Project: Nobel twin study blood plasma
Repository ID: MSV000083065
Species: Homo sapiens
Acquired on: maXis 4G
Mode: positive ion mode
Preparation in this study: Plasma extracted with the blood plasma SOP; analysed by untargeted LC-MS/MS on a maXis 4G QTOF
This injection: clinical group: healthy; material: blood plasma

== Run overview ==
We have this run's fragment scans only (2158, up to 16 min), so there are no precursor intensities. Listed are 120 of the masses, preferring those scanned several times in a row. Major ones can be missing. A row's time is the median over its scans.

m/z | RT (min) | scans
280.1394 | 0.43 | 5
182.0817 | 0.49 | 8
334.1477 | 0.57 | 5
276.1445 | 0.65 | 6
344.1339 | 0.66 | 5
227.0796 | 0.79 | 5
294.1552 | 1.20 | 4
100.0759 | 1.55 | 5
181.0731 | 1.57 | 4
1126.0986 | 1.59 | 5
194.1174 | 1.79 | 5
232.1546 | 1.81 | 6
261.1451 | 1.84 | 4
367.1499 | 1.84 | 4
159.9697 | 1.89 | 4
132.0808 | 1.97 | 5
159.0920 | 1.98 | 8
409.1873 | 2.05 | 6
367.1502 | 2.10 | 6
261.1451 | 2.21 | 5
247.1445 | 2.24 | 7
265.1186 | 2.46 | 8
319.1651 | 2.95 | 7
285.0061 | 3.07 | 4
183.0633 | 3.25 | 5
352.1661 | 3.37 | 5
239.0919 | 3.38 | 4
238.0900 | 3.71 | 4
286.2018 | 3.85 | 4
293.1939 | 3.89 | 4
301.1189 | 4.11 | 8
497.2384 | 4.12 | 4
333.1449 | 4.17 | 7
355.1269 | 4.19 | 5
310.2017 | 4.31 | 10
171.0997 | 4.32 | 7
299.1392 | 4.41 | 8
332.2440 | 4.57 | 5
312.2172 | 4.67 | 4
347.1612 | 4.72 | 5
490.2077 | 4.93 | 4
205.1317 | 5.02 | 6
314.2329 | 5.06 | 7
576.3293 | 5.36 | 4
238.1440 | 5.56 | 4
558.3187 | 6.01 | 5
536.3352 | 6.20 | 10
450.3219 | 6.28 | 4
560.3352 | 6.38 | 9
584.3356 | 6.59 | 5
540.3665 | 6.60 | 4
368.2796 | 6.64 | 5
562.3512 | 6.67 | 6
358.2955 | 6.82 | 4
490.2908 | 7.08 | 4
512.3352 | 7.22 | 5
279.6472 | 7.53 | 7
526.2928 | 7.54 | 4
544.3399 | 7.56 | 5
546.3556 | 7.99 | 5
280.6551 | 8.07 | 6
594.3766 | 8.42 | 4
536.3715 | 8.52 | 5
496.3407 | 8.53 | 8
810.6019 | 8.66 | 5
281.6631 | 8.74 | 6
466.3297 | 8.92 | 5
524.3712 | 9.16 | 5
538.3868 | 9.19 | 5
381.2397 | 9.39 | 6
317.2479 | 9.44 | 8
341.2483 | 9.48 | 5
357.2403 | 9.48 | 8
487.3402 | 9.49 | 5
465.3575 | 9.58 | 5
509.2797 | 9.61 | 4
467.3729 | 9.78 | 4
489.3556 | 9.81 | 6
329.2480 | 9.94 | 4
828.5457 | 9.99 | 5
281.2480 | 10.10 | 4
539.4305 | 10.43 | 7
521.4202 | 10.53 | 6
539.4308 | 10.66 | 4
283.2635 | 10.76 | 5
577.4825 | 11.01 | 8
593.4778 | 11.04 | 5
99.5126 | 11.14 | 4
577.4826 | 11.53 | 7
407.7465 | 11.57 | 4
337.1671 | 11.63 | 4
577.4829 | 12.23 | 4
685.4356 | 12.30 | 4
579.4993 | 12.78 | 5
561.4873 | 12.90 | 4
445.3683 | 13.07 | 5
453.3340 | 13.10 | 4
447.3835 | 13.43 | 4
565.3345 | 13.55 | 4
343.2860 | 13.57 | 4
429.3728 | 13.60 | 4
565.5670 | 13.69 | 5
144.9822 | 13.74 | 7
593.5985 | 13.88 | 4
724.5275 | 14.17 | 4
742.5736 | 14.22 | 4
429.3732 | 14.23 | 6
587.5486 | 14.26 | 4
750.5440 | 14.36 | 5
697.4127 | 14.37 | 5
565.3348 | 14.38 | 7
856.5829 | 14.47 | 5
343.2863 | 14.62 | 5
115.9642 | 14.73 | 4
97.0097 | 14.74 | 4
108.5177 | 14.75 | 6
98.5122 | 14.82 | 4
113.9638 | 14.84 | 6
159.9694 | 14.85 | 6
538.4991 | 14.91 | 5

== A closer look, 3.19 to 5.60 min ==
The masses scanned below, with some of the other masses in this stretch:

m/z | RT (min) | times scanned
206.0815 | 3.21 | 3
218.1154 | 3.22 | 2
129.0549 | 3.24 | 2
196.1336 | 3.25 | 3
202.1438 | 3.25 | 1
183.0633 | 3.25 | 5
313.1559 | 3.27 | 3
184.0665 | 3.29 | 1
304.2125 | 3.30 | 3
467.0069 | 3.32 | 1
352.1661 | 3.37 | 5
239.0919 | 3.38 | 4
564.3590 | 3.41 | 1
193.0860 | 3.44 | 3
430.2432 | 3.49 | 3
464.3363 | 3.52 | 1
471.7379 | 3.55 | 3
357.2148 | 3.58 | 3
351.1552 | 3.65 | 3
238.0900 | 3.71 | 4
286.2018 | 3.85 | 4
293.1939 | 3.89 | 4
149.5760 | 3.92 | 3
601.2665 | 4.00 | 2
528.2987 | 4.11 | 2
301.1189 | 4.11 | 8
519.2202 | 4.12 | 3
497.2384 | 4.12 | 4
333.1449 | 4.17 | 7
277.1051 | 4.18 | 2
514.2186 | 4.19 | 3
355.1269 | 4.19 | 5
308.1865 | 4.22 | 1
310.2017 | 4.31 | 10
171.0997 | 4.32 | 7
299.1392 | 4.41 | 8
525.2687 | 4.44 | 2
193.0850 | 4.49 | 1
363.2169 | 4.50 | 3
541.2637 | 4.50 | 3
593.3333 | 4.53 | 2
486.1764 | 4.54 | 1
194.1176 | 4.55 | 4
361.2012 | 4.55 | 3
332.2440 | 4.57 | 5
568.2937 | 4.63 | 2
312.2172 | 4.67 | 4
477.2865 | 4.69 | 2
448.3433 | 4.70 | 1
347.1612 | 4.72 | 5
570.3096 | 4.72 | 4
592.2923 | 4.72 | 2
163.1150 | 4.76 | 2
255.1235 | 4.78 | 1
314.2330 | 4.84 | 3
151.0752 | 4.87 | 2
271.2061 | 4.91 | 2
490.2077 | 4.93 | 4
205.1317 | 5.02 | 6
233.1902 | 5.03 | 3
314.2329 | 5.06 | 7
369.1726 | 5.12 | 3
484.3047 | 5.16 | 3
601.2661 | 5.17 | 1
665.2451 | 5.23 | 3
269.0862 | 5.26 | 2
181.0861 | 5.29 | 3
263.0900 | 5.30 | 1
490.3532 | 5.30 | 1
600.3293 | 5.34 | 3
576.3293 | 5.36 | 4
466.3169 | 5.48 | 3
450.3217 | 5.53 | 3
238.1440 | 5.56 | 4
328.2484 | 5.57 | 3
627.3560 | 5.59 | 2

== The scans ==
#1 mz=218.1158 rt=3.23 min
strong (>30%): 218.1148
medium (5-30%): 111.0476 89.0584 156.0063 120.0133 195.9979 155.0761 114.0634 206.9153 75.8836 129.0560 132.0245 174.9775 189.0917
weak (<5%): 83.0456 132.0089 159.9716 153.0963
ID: Ion formula C11H17NNaO2+; adduct and structure open. This ion alone may not settle the call.

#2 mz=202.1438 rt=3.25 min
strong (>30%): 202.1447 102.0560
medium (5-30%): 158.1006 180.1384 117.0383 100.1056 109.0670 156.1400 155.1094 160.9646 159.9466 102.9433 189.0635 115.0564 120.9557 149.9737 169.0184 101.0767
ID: Ion formula probably C10H20NO3+. Much of the strong signal is not assigned to this ion.

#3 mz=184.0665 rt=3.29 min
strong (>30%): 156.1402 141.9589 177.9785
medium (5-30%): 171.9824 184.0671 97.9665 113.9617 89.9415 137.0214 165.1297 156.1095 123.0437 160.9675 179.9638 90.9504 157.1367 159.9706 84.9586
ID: Formula: undetermined. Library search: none.

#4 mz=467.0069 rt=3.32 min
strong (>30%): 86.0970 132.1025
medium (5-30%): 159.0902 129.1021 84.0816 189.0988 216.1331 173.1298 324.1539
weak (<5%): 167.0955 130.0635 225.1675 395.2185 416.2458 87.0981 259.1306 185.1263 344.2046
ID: Low-mass fragments fit 132.1025 C6H14NO2+, 129.1021 C6H13N2O+, 86.0970 C5H12N+. Commonly read as 86.0970 (leucine or isoleucine immonium), though other structures fit. Formula: undetermined. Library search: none.

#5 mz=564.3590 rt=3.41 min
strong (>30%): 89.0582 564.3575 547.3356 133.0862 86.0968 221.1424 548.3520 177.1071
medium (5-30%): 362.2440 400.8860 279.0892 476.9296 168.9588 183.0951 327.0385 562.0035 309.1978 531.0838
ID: Ion formula probably C24H54NO13+. Much of the strong signal is not assigned to this ion.

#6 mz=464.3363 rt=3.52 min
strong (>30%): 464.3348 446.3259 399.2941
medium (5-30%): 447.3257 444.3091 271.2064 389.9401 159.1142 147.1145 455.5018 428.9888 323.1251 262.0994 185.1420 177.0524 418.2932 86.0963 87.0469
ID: Precursor loses H2O to 446.3259. Low-mass fragments fit 86.0963 C5H12N+. Commonly read as 86.0963 (leucine or isoleucine immonium), though other structures fit. Formula: undetermined. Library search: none.

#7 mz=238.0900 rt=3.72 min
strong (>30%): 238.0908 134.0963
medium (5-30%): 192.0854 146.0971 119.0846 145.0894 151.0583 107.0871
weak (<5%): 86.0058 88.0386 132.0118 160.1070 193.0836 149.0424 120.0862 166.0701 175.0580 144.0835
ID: Tentatively 2-(3,4-dimethylphenyl)-1,3-thiazolidine-4-carboxylic acid, Cc1ccc(C2NC(C(=O)O)CS2)cc1C or a related isomer (C12H15NO2S, [M+H]+). Class: Carboxylic acids and derivatives.
Annotated peaks:
- 238.0908: precursor
- 192.0854: C11H14NS+ (CH2O2 lost)
- 175.0580: C11H11S+ (CH5NO2 lost)
- 151.0583: C9H11S+ (C3H5NO2 lost)
- 149.0424: C9H9S+ (C3H7NO2 lost)
- 146.0971: C10H12N+ (C2H4O2S lost)
- 145.0894: C10H11N+•
- 134.0963: C9H12N+
- 132.0118: C4H6NO2S+
- 88.0386: C3H6NO2+
- 86.0058: C3H4NS+

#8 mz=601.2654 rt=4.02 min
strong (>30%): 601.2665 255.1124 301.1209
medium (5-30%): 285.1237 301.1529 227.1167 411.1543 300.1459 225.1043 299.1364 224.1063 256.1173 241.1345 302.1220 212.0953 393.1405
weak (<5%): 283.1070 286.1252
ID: C33H37N4O7+; most likely C33H36N4O7 as [M+H]+. No structure assigned. Class: Tetrapyrroles and derivatives.
Annotated peaks:
- 601.2665: precursor
- 411.1543: C22H23N2O6+
- 393.1405: C17H21N4O7+
- 301.1529: C14H23NO6+•
- 301.1209: C19H15N3O+•
- 285.1237: C16H17N2O3+
- 255.1124: C15H15N2O2+
- 241.1345: C15H17N2O+

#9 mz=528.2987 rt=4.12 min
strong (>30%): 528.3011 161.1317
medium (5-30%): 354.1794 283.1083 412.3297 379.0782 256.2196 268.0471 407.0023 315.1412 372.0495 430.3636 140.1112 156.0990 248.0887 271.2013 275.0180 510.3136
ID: Ion formula probably C27H46NO7S+. This scan alone may not settle the call.

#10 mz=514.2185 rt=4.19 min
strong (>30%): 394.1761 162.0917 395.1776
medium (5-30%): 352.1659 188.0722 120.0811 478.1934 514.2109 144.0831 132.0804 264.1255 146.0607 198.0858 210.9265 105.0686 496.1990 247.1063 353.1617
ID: Ion formula C26H32N3O8+; adduct and structure open.
Annotated peaks:
- 394.1761: C22H24N3O4+
- 352.1659: C20H22N3O3+
- 264.1255: C17H16N2O+•
- 162.0917: C10H12NO+
- 146.0607: C9H8NO+
- 132.0804: C9H10N+
- 120.0811: C8H10N+

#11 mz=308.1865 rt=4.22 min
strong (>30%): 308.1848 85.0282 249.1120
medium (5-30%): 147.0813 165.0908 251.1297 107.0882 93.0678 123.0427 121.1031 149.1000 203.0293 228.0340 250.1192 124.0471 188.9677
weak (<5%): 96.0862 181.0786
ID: Ion formula C17H26NO4+; adduct and structure open.
Annotated peaks:
- 308.1848: precursor
- 249.1120: C14H17O4+ (C3H9N lost)
- 165.0908: C10H13O2+
- 147.0813: C10H11O+
- 85.0282: C4H5O2+

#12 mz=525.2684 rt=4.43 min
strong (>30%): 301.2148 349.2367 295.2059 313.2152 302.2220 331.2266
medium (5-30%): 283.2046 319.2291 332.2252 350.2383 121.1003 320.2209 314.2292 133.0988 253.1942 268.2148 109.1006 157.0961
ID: Ion formula probably C27H41O10+. This scan alone may not settle the call.

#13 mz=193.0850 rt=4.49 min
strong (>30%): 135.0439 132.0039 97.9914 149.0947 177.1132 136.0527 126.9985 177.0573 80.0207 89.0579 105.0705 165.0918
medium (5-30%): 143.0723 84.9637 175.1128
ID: Precursor loses CO2 to 149.0947. Low-mass fragments fit 165.0918 C10H13O2+, 105.0705 C8H9+. Formula: undetermined. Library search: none.

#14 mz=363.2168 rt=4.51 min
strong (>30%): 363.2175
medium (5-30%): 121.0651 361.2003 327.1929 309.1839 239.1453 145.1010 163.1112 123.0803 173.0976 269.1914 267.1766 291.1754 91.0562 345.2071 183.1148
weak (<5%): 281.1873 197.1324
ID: Tentatively Hydrocortisone, CC12CCC(=O)C=C1CCC1C2C(O)CC2(C)C1CCC2(O)C(=O)CO or a related isomer (C21H30O5, [M+H]+).

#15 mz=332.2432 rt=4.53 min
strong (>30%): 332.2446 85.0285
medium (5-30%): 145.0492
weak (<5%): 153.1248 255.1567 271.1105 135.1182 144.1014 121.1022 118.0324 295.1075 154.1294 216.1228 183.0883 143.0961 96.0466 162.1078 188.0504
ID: Lipid: CAR 10:0;O (C17H33NO5, [M+H]+).
Annotated peaks:
- 332.2446: precursor
- 216.1228: C10H18NO4+
- 145.0492: C6H9O4+
- 144.1014: C7H14NO2+
- 121.1022: C9H13+
- 85.0285: C4H5O2+

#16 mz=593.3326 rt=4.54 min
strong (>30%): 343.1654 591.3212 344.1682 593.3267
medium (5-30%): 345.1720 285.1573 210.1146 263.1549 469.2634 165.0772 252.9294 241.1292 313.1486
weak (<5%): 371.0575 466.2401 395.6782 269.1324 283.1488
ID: Ion formula probably C33H45N4O6+.
Annotated peaks:
- 466.2401: C31H32NO3+
- 343.1654: C19H23N2O4+
- 283.1488: C22H19+
- 269.1324: C21H17+
- 263.1549: C18H19N2+
- 241.1292: C10H17N4O3+
- 165.0772: C7H9N4O+
Structure candidates for C33H44N4O6 [M+H]+, most likely first:
- Urobilinogen, CCC1=C(C)C(Cc2[nH]c(Cc3[nH]c(CC4NC(=O)C(C)=C4CC)c(C)c3CCC(=O)O)c(CCC(=O)O)c2C)NC1=O (0.10)
- none of these (0.90)

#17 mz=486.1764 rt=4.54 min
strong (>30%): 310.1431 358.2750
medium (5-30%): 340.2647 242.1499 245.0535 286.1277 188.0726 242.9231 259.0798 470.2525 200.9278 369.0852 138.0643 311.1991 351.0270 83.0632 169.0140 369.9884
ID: Ion formula probably C25H28NO9+. Much of the strong signal is not assigned to this ion.

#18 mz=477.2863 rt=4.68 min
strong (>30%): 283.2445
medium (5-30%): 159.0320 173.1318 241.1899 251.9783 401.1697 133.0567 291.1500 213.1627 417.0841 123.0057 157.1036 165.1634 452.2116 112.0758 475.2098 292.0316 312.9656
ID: Ion formula probably C27H41O7+. This scan alone may not settle the call. Much of the strong signal is not assigned to this ion.

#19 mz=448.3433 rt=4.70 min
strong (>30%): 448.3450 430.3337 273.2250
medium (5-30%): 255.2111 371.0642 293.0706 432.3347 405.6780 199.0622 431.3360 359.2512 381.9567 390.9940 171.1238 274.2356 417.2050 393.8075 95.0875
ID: Ion formula probably C27H46NO4+.

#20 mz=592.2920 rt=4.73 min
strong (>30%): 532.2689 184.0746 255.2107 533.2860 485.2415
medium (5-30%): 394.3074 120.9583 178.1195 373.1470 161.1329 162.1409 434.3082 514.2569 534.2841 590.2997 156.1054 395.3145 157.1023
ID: Low-mass fragments fit 161.1329 C12H17+. Formula: undetermined. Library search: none.

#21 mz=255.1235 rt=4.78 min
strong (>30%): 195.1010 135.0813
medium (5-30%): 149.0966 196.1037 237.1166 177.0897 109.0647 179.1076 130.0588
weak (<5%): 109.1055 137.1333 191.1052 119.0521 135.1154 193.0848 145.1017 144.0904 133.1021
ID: C13H19O5+; most likely C13H18O5 as [M+H]+. No structure assigned.
Annotated peaks:
- 195.1010: C11H15O3+ (C2H4O2 lost)
- 179.1076: C11H15O2+ (C2H4O3 lost)
- 149.0966: C10H13O+
- 145.1017: C11H13+
- 137.1333: C10H17+
- 135.0813: C9H11O+
- 133.1021: C10H13+
- 109.0647: C7H9O+
Structure candidates for C13H18O5 [M+H]+, most likely first:
- 3,4-dimethyl-5-carboxyethyl-2-furanbutanoic acid, Cc1c(CCCC(=O)O)oc(CCC(=O)O)c1C (0.33)
- 4-methyl-5-carboxyethyl-2-furanpentanoic acid, Cc1cc(CCCCC(=O)O)oc1CCC(=O)O (0.11)
- none of these (0.56)

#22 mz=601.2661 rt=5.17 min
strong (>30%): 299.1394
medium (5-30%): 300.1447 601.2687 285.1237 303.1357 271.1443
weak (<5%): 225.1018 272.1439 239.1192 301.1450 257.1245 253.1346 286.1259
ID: Ion formula C33H37N4O7+; adduct and structure open. Class: Tetrapyrroles and derivatives.
Annotated peaks:
- 299.1394: C17H19N2O3+
- 285.1237: C16H17N2O3+
- 271.1443: C16H19N2O2+

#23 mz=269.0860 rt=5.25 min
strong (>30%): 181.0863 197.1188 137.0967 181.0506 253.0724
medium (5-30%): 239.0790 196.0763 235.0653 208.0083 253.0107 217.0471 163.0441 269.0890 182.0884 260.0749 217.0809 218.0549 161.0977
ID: Low-mass fragments fit 137.0967 C9H13O+. Formula: undetermined. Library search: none.

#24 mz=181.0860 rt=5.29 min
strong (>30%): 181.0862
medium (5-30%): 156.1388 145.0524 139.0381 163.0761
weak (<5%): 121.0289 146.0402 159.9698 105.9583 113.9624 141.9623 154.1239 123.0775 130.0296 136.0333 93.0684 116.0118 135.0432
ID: Ion formula C10H13O3+; adduct and structure open.

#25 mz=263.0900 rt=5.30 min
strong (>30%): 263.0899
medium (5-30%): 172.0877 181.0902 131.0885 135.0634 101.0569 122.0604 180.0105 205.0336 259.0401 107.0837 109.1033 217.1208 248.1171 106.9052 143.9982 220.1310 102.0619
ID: Ion formula probably C12H16NaO5+. This scan alone may not settle the call.

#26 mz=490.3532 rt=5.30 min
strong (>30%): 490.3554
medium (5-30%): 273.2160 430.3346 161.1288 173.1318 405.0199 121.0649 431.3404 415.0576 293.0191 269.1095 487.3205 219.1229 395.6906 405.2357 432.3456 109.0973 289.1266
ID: Low-mass fragments fit 161.1288 C7H17N2O2+, 121.0649 C8H9O+. Formula: undetermined. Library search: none.

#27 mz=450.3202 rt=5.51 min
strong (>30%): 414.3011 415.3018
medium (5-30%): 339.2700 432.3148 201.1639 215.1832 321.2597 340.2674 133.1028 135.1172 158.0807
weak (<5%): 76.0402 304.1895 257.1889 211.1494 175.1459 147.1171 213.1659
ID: [M+H]+ of C26H43NO5: Glycoursodeoxycholic acid, CC(CCC(=O)NCC(=O)O)C1CCC2C3C(O)CC4CC(O)CCC4(C)C3CCC12C, or an isomer much like it. Class: Steroids and steroid derivatives.
Annotated peaks:
- 414.3011: C26H40NO3+ (2 H2O lost)
- 339.2700: C24H35O+
- 211.1494: C16H19+
- 201.1639: C15H21+
- 158.0807: C7H12NO3+
- 135.1172: C10H15+
- 76.0402: C2H6NO2+

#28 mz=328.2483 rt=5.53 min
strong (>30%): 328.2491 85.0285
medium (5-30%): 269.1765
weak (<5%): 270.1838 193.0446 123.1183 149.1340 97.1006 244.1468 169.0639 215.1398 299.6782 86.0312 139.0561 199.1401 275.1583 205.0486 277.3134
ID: Ion formula C18H34NO4+; adduct and structure open.
Annotated peaks:
- 328.2491: precursor
- 97.1006: C7H13+
- 85.0285: C4H5O2+

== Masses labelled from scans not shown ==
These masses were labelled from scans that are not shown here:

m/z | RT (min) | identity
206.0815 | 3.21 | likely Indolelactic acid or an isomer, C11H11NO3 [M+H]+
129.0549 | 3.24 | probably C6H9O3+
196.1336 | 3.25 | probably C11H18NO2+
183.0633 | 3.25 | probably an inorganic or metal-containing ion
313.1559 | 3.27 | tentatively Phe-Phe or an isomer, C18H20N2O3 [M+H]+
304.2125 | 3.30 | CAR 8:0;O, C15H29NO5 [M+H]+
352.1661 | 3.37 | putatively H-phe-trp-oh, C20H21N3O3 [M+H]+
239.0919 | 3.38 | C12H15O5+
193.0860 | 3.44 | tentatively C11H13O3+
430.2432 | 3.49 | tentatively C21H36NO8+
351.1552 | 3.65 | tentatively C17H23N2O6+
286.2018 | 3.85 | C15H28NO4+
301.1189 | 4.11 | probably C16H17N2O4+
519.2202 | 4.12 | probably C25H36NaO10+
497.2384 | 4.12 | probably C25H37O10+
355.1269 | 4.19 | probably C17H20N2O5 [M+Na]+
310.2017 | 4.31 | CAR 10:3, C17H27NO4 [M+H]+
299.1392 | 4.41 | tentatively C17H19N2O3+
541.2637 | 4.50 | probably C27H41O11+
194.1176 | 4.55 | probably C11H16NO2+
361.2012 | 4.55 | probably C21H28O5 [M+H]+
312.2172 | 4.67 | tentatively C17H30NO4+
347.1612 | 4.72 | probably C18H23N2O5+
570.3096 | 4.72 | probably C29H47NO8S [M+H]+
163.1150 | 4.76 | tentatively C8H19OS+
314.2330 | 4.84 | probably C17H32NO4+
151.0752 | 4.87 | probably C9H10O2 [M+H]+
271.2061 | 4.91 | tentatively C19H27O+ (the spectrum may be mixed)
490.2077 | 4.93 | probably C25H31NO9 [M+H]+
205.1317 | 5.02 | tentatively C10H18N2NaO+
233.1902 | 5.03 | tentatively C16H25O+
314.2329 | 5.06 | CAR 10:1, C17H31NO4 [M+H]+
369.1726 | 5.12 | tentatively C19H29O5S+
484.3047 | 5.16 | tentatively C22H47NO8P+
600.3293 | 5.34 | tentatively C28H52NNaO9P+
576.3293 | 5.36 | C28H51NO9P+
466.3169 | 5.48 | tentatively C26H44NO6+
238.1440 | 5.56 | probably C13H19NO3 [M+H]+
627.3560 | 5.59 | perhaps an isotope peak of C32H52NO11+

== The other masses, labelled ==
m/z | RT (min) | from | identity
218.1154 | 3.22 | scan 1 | probably C11H17NNaO2+
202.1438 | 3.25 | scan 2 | tentatively C10H20NO3+ (the spectrum may be mixed)
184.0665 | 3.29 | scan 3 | unknown
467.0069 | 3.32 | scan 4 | unknown
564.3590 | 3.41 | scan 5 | tentatively C24H54NO13+ (the spectrum may be mixed)
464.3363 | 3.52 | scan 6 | unknown
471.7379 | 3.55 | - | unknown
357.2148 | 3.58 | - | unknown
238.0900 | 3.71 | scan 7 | tentatively 2-(3,4-dimethylphenyl)-1,3-thiazolidine-4-carboxylic acid or an isomer, C12H15NO2S [M+H]+
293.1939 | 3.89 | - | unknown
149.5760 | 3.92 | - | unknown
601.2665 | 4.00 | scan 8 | probably C33H36N4O7 [M+H]+
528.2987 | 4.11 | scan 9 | tentatively C27H46NO7S+
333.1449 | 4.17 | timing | probably [M+H]+ of the molecule that gives 355.1269 (C17H20N2O5)
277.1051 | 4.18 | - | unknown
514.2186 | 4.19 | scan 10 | C26H32N3O8+
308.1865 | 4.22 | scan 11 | C17H26NO4+
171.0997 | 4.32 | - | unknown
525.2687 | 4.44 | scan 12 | tentatively C27H41O10+
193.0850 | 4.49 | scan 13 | unknown
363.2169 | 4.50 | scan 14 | tentatively Hydrocortisone or an isomer, C21H30O5 [M+H]+
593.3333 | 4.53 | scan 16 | tentatively C33H45N4O6+
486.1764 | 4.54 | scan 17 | tentatively C25H28NO9+ (the spectrum may be mixed)
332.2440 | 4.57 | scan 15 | CAR 10:0;O, C17H33NO5 [M+H]+
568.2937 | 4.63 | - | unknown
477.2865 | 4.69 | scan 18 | tentatively C27H41O7+ (the spectrum may be mixed)
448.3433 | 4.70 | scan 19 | tentatively C27H46NO4+
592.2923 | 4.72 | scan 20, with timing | probably [M+Na]+ of the molecule that gives 570.3096 (C29H47NO8S)
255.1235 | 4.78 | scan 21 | probably C13H18O5 [M+H]+
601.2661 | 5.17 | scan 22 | C33H37N4O7+
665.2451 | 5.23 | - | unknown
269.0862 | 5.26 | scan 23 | unknown
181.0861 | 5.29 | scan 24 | probably C10H13O3+
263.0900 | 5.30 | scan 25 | tentatively C12H16NaO5+
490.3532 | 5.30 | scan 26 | unknown
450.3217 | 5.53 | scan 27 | Glycoursodeoxycholic acid or an isomer, C26H43NO5 [M+H]+
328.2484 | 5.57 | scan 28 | C18H34NO4+

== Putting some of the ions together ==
- At 4.19 min, 2 masses probably come from one molecule, C17H20N2O5: 355.1269 [M+Na]+ and 333.1449 [M+H]+.
- At 4.72 min, 2 masses probably come from one molecule, C29H47NO8S: 570.3096 [M+H]+ and 592.2923 [M+Na]+.